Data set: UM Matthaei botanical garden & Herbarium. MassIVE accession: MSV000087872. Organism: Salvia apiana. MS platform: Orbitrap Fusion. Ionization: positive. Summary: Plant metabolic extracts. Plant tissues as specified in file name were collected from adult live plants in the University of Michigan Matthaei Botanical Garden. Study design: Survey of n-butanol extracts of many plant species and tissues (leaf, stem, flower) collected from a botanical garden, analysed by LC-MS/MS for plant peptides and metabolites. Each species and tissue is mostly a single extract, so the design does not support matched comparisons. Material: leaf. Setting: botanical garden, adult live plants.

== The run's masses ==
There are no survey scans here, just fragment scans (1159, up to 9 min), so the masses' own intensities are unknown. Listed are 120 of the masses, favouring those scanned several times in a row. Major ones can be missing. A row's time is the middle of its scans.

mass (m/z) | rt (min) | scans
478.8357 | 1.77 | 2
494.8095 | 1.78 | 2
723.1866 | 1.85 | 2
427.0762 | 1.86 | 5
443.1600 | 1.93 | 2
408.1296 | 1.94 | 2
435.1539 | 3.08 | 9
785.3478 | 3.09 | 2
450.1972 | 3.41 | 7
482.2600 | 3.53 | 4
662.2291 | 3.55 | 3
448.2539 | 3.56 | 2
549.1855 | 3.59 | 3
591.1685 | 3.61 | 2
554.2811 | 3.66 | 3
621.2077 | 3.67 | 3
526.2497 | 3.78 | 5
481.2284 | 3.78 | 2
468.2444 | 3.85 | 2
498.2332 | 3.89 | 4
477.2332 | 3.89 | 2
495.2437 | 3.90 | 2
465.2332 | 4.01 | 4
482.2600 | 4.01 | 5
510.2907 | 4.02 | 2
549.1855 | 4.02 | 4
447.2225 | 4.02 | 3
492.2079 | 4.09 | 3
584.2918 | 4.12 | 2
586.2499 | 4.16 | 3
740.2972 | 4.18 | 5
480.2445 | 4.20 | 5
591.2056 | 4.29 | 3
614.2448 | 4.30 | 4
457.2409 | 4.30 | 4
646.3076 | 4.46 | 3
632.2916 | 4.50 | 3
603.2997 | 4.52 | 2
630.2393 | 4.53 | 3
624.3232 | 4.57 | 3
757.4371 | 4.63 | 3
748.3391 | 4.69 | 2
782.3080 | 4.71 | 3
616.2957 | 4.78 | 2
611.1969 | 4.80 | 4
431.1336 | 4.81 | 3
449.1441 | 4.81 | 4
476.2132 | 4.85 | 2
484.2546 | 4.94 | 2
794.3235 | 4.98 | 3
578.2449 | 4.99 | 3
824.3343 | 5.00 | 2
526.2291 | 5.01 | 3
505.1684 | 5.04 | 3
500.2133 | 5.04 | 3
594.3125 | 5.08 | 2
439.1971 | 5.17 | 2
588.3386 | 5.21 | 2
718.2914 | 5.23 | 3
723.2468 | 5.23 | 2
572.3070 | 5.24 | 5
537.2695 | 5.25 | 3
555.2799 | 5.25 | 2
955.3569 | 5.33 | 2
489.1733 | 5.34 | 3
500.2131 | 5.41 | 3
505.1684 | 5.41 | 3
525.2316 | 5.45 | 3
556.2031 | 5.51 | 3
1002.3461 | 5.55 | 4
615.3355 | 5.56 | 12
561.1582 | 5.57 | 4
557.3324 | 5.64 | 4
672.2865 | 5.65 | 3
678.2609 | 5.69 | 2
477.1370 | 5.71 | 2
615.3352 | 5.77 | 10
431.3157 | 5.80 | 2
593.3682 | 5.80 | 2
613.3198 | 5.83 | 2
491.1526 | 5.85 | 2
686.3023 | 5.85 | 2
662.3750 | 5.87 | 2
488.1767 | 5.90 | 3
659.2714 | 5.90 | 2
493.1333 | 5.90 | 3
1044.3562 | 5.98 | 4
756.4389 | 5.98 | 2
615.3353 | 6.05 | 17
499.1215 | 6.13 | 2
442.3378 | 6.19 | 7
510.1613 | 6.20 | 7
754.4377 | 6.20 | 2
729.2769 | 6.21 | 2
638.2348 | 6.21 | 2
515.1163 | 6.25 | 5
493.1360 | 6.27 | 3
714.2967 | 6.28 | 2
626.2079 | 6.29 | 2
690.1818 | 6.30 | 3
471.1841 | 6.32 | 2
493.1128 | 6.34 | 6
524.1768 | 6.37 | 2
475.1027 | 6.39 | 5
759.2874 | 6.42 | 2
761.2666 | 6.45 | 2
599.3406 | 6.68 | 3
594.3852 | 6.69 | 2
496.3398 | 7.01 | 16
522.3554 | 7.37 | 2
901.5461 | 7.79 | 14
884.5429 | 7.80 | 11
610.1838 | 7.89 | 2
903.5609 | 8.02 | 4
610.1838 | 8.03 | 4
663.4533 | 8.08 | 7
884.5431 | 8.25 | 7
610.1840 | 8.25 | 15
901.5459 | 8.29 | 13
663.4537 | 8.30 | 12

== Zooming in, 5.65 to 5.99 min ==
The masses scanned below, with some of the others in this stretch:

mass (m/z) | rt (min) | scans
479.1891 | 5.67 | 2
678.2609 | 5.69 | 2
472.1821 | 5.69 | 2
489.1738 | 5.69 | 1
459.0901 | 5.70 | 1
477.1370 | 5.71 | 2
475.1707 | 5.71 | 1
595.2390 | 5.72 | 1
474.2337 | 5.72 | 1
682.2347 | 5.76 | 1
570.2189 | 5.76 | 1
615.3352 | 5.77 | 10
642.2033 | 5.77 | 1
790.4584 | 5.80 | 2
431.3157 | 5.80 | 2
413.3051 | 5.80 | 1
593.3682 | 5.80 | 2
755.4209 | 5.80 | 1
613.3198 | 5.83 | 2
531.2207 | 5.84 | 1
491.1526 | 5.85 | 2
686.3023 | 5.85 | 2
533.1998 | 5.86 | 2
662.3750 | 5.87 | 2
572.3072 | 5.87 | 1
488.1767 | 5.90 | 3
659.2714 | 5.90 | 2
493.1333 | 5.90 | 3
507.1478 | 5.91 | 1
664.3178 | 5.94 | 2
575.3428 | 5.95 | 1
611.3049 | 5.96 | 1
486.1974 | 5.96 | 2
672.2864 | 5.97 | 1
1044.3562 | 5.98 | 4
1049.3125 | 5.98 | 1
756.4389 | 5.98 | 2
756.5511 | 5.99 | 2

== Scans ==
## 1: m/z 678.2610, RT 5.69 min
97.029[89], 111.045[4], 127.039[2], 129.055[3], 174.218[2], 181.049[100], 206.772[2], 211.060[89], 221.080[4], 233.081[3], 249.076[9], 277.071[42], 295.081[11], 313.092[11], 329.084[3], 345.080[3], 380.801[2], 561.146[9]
Likely formula C29H40O17 ([M+NH4]+, ion C29H44NO17+). Confidence 0.96.
Fragment ions: 97.029 C5H5O2+; 181.049 C9H9O4+; 211.060 C10H11O5+; 249.076 C13H13O5+; 277.071 C14H13O6+; 295.081 C14H15O7+; 313.092 C14H17O8+; 561.146 C23H29O16+

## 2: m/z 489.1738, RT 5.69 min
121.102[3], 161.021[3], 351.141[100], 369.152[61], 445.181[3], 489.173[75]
Likely formula C23H30O10 ([M+Na]+, ion C23H30NaO10+). Confidence 0.99.
Fragment ions: 351.141 C16H24NaO7+; 369.152 C16H26NaO8+; 489.173 C23H30NaO10+ (precursor)

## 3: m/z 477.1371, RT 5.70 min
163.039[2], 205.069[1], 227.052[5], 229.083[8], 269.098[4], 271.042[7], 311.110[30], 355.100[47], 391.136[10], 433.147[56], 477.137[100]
Likely formula C21H26O11 ([M+Na]+, ion C21H26NaO11+). Confidence 0.98.
Fragment ions: 163.039 C9H7O3+; 227.052 C8H12NaO6+; 229.083 C12H14NaO3+; 271.042 C9H12NaO8+; 311.110 C13H20NaO7+; 355.100 C14H20NaO9+; 391.136 C18H24NaO8+; 433.147 C20H26NaO9+; 477.137 C21H26NaO11+ (precursor)
Chance of each structure for C21H26O11 [M+Na]+: CC(=CCOC(=O)c1ccccc1)COC1OC(COC(=O)CC(=O)O)C(O)C(O)C1O (in silico) 0.15; something else 0.85

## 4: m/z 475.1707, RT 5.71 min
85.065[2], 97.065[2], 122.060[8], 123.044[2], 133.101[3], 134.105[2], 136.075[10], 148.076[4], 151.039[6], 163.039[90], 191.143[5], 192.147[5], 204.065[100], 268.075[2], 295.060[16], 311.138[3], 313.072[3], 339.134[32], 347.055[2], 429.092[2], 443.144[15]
Tentative composition C23H27N2O9+. Confidence 0.58.
Fragment ions: 122.060 C7H8NO+; 136.075 C8H10NO+; 151.039 C8H7O3+; 163.039 C9H7O3+; 191.143 C13H19O+; 204.065 C11H10NO3+; 295.060 C17H11O5+; 339.134 C19H19N2O4+; 443.144 C22H23N2O8+
Chance of each structure for C23H23NO9 [M+NH4]+: Grayanin, N#CC(OC1OC(COC(=O)C=Cc2ccc(O)c(O)c2)C(O)C(O)C1O)c1ccccc1 0.33; something else 0.67

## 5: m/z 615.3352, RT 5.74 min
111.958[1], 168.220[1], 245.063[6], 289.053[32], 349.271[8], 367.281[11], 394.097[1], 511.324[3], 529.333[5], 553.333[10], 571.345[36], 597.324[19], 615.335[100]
Likely formula C29H52O12 ([M+Na]+, ion C29H52NaO12+). Confidence 0.91.
Fragment ions: 245.063 C8H14NaO7+; 289.053 C9H14NaO9+; 349.271 C20H38NaO3+; 367.281 C20H40NaO4+; 529.333 C26H50NaO9+; 553.333 C28H50NaO9+; 571.345 C28H52NaO10+; 597.324 C29H50NaO11+; 615.335 C29H52NaO12+ (precursor)

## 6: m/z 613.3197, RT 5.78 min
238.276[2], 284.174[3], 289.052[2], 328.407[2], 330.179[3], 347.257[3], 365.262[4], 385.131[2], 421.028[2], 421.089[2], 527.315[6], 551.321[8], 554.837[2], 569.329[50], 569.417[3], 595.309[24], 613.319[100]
Tentative composition C29H50NaO12+. Confidence 0.60.
Fragment ions: 289.052 C9H14NaO9+; 551.321 C28H48NaO9+; 569.329 C28H50NaO10+; 595.309 C29H48NaO11+; 613.319 C29H50NaO12+ (precursor)

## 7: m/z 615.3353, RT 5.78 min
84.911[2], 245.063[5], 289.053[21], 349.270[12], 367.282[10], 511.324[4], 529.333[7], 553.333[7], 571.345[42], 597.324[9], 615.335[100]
Likely formula C29H52O12 ([M+Na]+, ion C29H52NaO12+). Confidence 0.92.
Fragment ions: 245.063 C8H14NaO7+; 289.053 C9H14NaO9+; 349.270 C20H38NaO3+; 367.282 C20H40NaO4+; 511.324 C26H48NaO8+; 529.333 C26H50NaO9+; 553.333 C28H50NaO9+; 571.345 C28H52NaO10+; 597.324 C29H50NaO11+; 615.335 C29H52NaO12+ (precursor)

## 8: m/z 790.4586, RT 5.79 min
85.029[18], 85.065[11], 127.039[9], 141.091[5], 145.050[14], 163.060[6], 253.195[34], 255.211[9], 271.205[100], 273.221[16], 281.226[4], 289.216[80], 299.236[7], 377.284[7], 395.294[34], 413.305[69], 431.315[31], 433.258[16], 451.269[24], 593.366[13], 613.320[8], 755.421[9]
Likely formula C39H64O15 ([M+NH4]+, ion C39H68NO15+). Confidence 1.00. Likely class: Steroids and steroid derivatives.
Fragment ions: 85.029 C4H5O2+; 85.065 C5H9O+; 127.039 C6H7O3+; 141.091 C8H13O2+; 145.050 C6H9O4+; 163.060 C6H11O5+; 253.195 C19H25+; 255.211 C19H27+; 271.205 C19H27O+; 273.221 C19H29O+; 281.226 C21H29+; 289.216 C19H29O2+; 299.236 C21H31O+; 377.284 C27H37O+; 395.294 C27H39O2+; 413.305 C27H41O3+; 431.315 C27H43O4+; 433.258 C25H37O6+; 451.269 C25H39O7+; 593.366 C33H53O9+; 613.320 C31H49O12+; 755.421 C39H63O14+

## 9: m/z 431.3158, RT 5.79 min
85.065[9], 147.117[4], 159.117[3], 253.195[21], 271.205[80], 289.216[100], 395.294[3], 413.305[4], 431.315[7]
Level 3: related to the [M+H]+ ion of Chlorogenin, CC1CCC2(OC1)OC1CC3C4CC(O)C5CC(O)CCC5(C)C4CCC3(C)C1C2C, with -H2 (-2.0157 Da). Ion C27H43O4+, neutral C27H42O4. Reads as two fewer hydrogens (one more ring or double bond). The formula is firmer than the structure.
Fragment ions: 159.117 C12H15+; 253.195 C19H25+; 271.205 C19H27O+; 289.216 C19H29O2+; 395.294 C27H39O2+; 413.305 C27H41O3+; 431.315 C27H43O4+ (precursor)

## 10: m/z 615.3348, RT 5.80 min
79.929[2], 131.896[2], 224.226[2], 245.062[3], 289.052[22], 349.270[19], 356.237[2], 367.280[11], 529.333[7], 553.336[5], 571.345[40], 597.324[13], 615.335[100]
Likely formula C29H52O12 ([M+Na]+, ion C29H52NaO12+). Confidence 0.91.
Fragment ions: 245.062 C8H14NaO7+; 289.052 C9H14NaO9+; 349.270 C20H38NaO3+; 367.280 C20H40NaO4+; 529.333 C26H50NaO9+; 553.336 C28H50NaO9+; 571.345 C28H52NaO10+; 597.324 C29H50NaO11+; 615.335 C29H52NaO12+ (precursor)

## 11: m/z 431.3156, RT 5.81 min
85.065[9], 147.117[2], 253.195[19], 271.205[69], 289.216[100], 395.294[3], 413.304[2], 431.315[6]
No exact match. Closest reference: Chlorogenin, CC1CCC2(OC1)OC1CC3C4CC(O)C5CC(O)CCC5(C)C4CCC3(C)C1C2C ([M+H]+ 433.3312), shifted by -2.0157 (-H2). Ion C27H43O4+, neutral C27H42O4. Probably two fewer hydrogens (one more ring or double bond); the site is not known. The link is tentative.
Fragment ions: 253.195 C19H25+; 271.205 C19H27O+; 289.216 C19H29O2+; 395.294 C27H39O2+; 413.304 C27H41O3+; 431.315 C27H43O4+ (precursor)

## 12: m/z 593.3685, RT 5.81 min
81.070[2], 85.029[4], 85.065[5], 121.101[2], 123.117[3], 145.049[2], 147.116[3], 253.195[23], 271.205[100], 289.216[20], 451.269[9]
Likely formula C33H52O9 ([M+H]+, ion C33H53O9+). Confidence 0.97. Likely class: Steroids and steroid derivatives.
Fragment ions: 85.065 C5H9O+; 253.195 C19H25+; 271.205 C19H27O+; 289.216 C19H29O2+; 451.269 C25H39O7+

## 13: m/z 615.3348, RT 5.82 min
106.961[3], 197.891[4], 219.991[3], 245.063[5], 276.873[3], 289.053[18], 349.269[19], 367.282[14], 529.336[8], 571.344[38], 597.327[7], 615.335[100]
Likely formula C29H52O12 ([M+Na]+, ion C29H52NaO12+). Confidence 0.91.
Fragment ions: 245.063 C8H14NaO7+; 289.053 C9H14NaO9+; 367.282 C20H40NaO4+; 529.336 C26H50NaO9+; 571.344 C28H52NaO10+; 597.327 C29H50NaO11+; 615.335 C29H52NaO12+ (precursor)

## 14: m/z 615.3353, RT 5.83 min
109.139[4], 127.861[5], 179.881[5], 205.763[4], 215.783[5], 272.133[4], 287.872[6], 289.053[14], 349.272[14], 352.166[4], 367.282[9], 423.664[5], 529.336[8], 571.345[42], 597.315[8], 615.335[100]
Likely formula C29H52O12 ([M+Na]+, ion C29H52NaO12+). A better scan would help confirm this. Confidence 0.85.
Fragment ions: 289.053 C9H14NaO9+; 349.272 C20H38NaO3+; 367.282 C20H40NaO4+; 529.336 C26H50NaO9+; 571.345 C28H52NaO10+; 615.335 C29H52NaO12+ (precursor)

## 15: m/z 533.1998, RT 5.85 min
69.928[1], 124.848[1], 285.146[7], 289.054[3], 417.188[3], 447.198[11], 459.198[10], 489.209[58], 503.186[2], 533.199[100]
Likely formula C25H34O11 ([M+Na]+, ion C25H34NaO11+). Confidence 0.97.
Fragment ions: 285.146 C16H22NaO3+; 289.054 C9H14NaO9+; 417.188 C21H30NaO7+; 447.198 C22H32NaO8+; 459.198 C23H32NaO8+; 489.209 C24H34NaO9+; 533.199 C25H34NaO11+ (precursor)

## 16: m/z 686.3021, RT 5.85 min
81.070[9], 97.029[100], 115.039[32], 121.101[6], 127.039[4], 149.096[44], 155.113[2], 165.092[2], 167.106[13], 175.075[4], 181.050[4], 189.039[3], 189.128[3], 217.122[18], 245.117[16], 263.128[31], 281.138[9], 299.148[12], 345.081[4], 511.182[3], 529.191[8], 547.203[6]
Likely formula C32H44O15 ([M+NH4]+, ion C32H48NO15+). Confidence 0.87.
Fragment ions: 81.070 C6H9+; 97.029 C5H5O2+; 115.039 C5H7O3+; 121.101 C9H13+; 127.039 C6H7O3+; 149.096 C10H13O+; 167.106 C10H15O2+; 217.122 C14H17O2+; 245.117 C15H17O3+; 263.128 C15H19O4+; 281.138 C15H21O5+; 299.148 C15H23O6+; 345.081 C14H17O10+; 529.191 C24H33O13+; 547.203 C24H35O14+

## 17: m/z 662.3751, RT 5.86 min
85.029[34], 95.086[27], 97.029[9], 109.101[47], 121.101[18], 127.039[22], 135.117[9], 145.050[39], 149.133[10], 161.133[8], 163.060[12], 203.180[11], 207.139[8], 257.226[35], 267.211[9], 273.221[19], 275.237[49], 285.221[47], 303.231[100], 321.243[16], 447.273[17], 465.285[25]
Likely formula C32H52O13 ([M+NH4]+, ion C32H56NO13+). Confidence 0.99.
Fragment ions: 85.029 C4H5O2+; 95.086 C7H11+; 97.029 C5H5O2+; 109.101 C8H13+; 121.101 C9H13+; 127.039 C6H7O3+; 135.117 C10H15+; 145.050 C6H9O4+; 149.133 C11H17+; 161.133 C12H17+; 163.060 C6H11O5+; 203.180 C15H23+; 207.139 C13H19O2+; 257.226 C19H29+; 267.211 C20H27+; 273.221 C19H29O+; 275.237 C19H31O+; 285.221 C20H29O+; 303.231 C20H31O2+; 321.243 C20H33O3+; 465.285 C26H41O7+

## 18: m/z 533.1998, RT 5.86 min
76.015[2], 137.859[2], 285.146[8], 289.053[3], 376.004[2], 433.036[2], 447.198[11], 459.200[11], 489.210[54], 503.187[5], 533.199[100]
Likely formula C25H34O11 ([M+Na]+, ion C25H34NaO11+). Confidence 0.97.
Fragment ions: 285.146 C16H22NaO3+; 289.053 C9H14NaO9+; 447.198 C22H32NaO8+; 459.200 C23H32NaO8+; 489.210 C24H34NaO9+; 503.187 C24H32NaO10+; 533.199 C25H34NaO11+ (precursor)

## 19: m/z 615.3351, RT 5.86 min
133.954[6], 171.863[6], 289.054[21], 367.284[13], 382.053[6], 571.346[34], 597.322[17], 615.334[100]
Likely formula C29H52O12 ([M+Na]+, ion C29H52NaO12+). Confidence 0.87.
Fragment ions: 289.054 C9H14NaO9+; 367.284 C22H39O4+; 571.346 C28H52NaO10+; 597.322 C29H50NaO11+; 615.334 C29H52NaO12+ (precursor)

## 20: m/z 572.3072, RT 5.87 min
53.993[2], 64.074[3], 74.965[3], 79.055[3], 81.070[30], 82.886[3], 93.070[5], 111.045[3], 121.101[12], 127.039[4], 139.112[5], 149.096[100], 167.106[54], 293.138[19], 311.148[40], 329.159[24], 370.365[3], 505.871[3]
Likely formula C28H42O11 ([M+NH4]+, ion C28H46NO11+). Confidence 0.98. Likely class: Saccharolipids.
Fragment ions: 81.070 C6H9+; 93.070 C7H9+; 121.101 C9H13+; 139.112 C9H15O+; 149.096 C10H13O+; 167.106 C10H15O2+; 293.138 C16H21O5+; 311.148 C16H23O6+; 329.159 C16H25O7+
Chance of each structure for C28H42O11 [M+NH4]+: CC(C)(O)C1CC=C(C(=O)OCC2OC(OCCC=CCC3C(=O)CCC3CC(=O)O)C(O)C(O)C2O)CC1 0.44; something else 0.56

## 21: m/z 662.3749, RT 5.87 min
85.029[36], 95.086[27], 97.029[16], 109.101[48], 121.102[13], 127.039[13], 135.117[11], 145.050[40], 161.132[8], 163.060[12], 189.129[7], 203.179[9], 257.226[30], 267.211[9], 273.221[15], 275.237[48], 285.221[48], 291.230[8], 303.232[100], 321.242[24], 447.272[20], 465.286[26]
Likely formula C32H52O13 ([M+NH4]+, ion C32H56NO13+). Confidence 0.99.
Fragment ions: 85.029 C4H5O2+; 95.086 C7H11+; 97.029 C5H5O2+; 109.101 C8H13+; 121.102 C9H13+; 127.039 C6H7O3+; 135.117 C10H15+; 145.050 C6H9O4+; 161.132 C12H17+; 163.060 C6H11O5+; 203.179 C15H23+; 257.226 C19H29+; 267.211 C20H27+; 273.221 C19H29O+; 275.237 C19H31O+; 285.221 C20H29O+; 303.232 C20H31O2+; 321.242 C20H33O3+; 465.286 C26H41O7+

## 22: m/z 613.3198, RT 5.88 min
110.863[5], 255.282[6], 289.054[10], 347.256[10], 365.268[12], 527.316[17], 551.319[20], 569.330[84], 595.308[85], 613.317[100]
Tentative composition C29H50NaO12+. Confidence 0.60.
Fragment ions: 289.054 C9H14NaO9+; 347.256 C20H36NaO3+; 551.319 C28H48NaO9+; 569.330 C28H50NaO10+; 595.308 C29H48NaO11+; 613.317 C29H50NaO12+ (precursor)

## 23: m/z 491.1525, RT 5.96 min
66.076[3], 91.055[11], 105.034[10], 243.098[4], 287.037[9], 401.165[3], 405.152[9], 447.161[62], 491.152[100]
Likely formula C22H28O11 ([M+Na]+, ion C22H28NaO11+). Confidence 0.93.
Fragment ions: 91.055 C7H7+; 105.034 C7H5O+; 243.098 C13H16NaO3+; 287.037 C9H12NaO9+; 405.152 C19H26NaO8+; 447.161 C21H28NaO9+; 491.152 C22H28NaO11+ (precursor)

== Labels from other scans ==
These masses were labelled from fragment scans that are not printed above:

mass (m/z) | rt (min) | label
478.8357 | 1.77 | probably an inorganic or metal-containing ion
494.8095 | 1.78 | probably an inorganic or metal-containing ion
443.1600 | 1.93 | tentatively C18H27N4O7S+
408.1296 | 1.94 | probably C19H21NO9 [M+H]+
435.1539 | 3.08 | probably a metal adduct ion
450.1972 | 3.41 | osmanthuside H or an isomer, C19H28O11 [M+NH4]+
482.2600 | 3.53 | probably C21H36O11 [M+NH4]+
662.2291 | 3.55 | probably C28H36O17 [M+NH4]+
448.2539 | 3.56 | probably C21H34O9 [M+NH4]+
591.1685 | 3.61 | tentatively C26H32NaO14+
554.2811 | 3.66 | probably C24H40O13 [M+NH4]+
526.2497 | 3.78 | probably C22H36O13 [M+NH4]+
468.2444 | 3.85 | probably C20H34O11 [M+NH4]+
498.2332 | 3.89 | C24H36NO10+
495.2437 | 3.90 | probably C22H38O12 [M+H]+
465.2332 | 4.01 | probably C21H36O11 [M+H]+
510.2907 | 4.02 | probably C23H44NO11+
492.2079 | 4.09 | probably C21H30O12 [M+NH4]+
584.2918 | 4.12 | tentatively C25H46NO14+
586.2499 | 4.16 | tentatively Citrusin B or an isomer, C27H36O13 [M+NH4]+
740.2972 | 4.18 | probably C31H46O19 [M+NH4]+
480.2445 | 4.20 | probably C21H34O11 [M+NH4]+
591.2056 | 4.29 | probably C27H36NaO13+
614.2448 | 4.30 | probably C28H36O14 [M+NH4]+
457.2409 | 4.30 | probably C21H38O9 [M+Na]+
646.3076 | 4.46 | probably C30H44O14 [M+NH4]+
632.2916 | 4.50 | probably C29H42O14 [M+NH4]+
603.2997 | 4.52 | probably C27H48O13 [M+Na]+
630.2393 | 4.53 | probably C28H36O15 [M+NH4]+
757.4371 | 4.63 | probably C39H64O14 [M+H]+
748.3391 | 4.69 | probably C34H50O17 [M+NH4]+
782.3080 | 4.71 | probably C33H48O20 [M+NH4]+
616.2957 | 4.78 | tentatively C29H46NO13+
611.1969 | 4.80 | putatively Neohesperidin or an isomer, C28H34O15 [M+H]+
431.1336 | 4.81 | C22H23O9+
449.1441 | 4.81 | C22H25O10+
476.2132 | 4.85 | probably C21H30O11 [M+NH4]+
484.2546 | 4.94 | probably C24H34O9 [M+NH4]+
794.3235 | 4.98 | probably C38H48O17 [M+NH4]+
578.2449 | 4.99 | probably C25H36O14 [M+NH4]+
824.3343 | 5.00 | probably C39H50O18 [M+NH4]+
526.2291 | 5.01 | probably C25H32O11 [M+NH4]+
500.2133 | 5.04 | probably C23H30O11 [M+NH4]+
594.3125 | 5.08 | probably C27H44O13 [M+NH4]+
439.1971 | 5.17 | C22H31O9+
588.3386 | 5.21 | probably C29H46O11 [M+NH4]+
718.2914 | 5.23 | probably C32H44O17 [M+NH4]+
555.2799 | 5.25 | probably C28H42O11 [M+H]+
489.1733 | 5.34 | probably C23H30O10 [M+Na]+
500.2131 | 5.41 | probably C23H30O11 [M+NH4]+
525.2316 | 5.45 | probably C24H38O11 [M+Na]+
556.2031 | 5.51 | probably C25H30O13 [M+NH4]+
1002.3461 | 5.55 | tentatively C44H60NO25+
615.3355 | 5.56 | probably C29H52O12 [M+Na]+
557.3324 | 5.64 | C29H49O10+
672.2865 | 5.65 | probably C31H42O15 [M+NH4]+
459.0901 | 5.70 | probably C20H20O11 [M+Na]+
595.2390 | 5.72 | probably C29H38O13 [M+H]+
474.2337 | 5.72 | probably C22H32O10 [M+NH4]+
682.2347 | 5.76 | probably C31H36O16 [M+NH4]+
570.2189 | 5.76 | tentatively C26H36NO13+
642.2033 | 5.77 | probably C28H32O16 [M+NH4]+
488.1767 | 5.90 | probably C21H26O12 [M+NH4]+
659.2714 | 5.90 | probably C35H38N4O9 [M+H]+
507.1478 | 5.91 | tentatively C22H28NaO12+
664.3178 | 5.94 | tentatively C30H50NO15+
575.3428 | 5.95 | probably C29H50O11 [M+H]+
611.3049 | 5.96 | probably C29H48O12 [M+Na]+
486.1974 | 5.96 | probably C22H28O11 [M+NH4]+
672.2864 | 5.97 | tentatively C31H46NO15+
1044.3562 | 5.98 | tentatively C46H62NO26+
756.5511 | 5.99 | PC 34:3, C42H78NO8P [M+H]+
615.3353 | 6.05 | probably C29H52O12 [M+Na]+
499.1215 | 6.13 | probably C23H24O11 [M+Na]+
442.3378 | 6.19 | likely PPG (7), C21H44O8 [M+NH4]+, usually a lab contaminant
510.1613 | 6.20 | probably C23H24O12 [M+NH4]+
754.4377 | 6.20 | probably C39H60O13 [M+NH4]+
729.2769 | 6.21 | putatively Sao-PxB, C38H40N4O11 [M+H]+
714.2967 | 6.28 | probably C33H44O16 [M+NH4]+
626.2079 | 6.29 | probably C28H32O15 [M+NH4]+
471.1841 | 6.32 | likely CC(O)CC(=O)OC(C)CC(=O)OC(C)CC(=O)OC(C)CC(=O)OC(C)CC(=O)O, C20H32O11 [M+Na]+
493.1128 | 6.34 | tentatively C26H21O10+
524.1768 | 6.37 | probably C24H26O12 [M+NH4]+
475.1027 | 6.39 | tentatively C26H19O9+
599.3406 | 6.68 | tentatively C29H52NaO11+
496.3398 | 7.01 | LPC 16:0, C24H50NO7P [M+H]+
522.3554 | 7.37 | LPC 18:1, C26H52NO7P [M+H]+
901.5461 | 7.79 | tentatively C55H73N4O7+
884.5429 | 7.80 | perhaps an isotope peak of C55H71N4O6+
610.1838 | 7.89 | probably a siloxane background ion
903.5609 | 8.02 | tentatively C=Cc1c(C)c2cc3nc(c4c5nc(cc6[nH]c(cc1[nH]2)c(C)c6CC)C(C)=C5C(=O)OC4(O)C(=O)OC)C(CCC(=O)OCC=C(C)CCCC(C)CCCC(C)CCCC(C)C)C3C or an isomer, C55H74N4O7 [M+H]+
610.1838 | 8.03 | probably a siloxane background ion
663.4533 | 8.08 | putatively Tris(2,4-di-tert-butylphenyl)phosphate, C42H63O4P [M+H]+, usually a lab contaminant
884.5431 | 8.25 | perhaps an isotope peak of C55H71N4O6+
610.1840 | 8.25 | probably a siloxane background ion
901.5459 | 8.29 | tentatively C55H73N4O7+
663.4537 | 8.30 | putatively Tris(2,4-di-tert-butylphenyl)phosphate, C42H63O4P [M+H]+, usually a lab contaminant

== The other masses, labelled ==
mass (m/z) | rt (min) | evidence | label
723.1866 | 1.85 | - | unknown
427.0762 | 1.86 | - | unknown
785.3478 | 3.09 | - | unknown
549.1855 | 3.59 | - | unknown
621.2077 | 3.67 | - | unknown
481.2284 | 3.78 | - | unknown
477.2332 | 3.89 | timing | probably [M+H-H2O]+ of the molecule that gives 495.2437 (C22H38O12)
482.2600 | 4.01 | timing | probably [M+NH4]+ of the molecule that gives 465.2332 (C21H36O11)
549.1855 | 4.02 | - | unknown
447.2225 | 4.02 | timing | probably [M+H-H2O]+ of the molecule that gives 465.2332 (C21H36O11)
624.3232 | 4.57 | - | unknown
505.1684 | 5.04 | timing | probably [M+Na]+ of the molecule that gives 500.2133 (C23H30O11)
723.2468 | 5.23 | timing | probably [M+Na]+ of the molecule that gives 718.2914 (C32H44O17)
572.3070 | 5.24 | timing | probably [M+NH4]+ of the molecule that gives 555.2799 (C28H42O11)
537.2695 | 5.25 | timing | probably [M+H-H2O]+ of the molecule that gives 555.2799 (C28H42O11)
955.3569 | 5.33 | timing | probably [2M+Na]+ of the molecule that gives 489.1733 (C23H30O10)
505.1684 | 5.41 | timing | probably [M+Na]+ of the molecule that gives 500.2131 (C23H30O11)
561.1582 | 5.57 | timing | probably [M+Na]+ of the molecule that gives 556.2031 (C25H30O13)
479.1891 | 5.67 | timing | probably [M+Na]+ of the molecule that gives 474.2337 (C22H32O10)
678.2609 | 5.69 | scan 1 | probably C29H40O17 [M+NH4]+
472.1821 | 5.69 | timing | probably [M+NH4]+ of the molecule that gives 477.1370 (C21H26O11)
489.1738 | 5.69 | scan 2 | probably C23H30O10 [M+Na]+
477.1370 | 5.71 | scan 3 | probably C21H26O11 [M+Na]+
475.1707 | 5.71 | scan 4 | tentatively C23H27N2O9+
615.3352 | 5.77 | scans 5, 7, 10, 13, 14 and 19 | probably C29H52O12 [M+Na]+
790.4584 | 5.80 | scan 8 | probably C39H64O15 [M+NH4]+
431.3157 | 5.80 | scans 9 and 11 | probably C27H42O4 [M+H]+
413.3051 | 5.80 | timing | probably [M+H-H2O]+ of the molecule that gives 431.3157 (C27H42O4)
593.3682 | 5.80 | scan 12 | probably C33H52O9 [M+H]+
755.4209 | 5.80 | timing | probably [M+H-H2O]+ of the molecule that gives 790.4584 (C39H64O15)
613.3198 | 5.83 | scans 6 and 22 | tentatively C29H50NaO12+
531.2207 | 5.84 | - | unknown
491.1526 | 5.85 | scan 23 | probably C22H28O11 [M+Na]+
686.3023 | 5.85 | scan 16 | probably C32H44O15 [M+NH4]+
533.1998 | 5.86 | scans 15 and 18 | probably C25H34O11 [M+Na]+
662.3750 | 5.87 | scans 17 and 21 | probably C32H52O13 [M+NH4]+
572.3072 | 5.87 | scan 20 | probably C28H42O11 [M+NH4]+
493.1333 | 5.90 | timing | probably [M+Na]+ of the molecule that gives 488.1767 (C21H26O12)
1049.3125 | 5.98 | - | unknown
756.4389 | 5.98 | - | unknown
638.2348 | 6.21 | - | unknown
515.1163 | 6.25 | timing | probably [M+Na]+ of the molecule that gives 510.1613 (C23H24O12)
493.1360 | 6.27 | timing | probably [M+H]+ of the molecule that gives 510.1613 (C23H24O12)
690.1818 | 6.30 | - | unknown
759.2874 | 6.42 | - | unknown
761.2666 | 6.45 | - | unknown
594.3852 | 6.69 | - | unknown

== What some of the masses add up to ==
- At 3.90 min, 2 masses probably come from one molecule, C22H38O12: 495.2437 [M+H]+ and 477.2332 [M+H-H2O]+.
- At 4.01 min, 3 masses probably come from one molecule, C21H36O11: 465.2332 [M+H]+, 482.2600 [M+NH4]+ and 447.2225 [M+H-H2O]+.
- At 5.04 min, 2 masses probably come from one molecule, C23H30O11: 500.2133 [M+NH4]+ and 505.1684 [M+Na]+.
- At 5.23 min, 2 masses probably come from one molecule, C32H44O17: 718.2914 [M+NH4]+ and 723.2468 [M+Na]+.
- At 5.25 min, 3 masses probably come from one molecule, C28H42O11: 555.2799 [M+H]+, 572.3070 [M+NH4]+ and 537.2695 [M+H-H2O]+.
- At 5.34 min, 2 masses probably come from one molecule, C23H30O10: 489.1733 [M+Na]+ and 955.3569 [2M+Na]+.
- At 5.41 min, 2 masses probably come from one molecule, C23H30O11: 500.2131 [M+NH4]+ and 505.1684 [M+Na]+.
- At 5.51 min, 2 masses probably come from one molecule, C25H30O13: 556.2031 [M+NH4]+ and 561.1582 [M+Na]+.
- At 5.71 min, 2 masses probably come from one molecule, C21H26O11: 477.1370 [M+Na]+ and 472.1821 [M+NH4]+.
- At 5.72 min, 2 masses probably come from one molecule, C22H32O10: 474.2337 [M+NH4]+ and 479.1891 [M+Na]+.
- At 5.80 min, 2 masses probably come from one molecule, C39H64O15: 790.4584 [M+NH4]+ and 755.4209 [M+H-H2O]+.
- At 5.80 min, 2 masses probably come from one molecule, C27H42O4: 431.3157 [M+H]+ and 413.3051 [M+H-H2O]+.
- At 5.90 min, 2 masses probably come from one molecule, C21H26O12: 488.1767 [M+NH4]+ and 493.1333 [M+Na]+.
- At 6.20 min, 3 masses probably come from one molecule, C23H24O12: 510.1613 [M+NH4]+, 493.1360 [M+H]+ and 515.1163 [M+Na]+.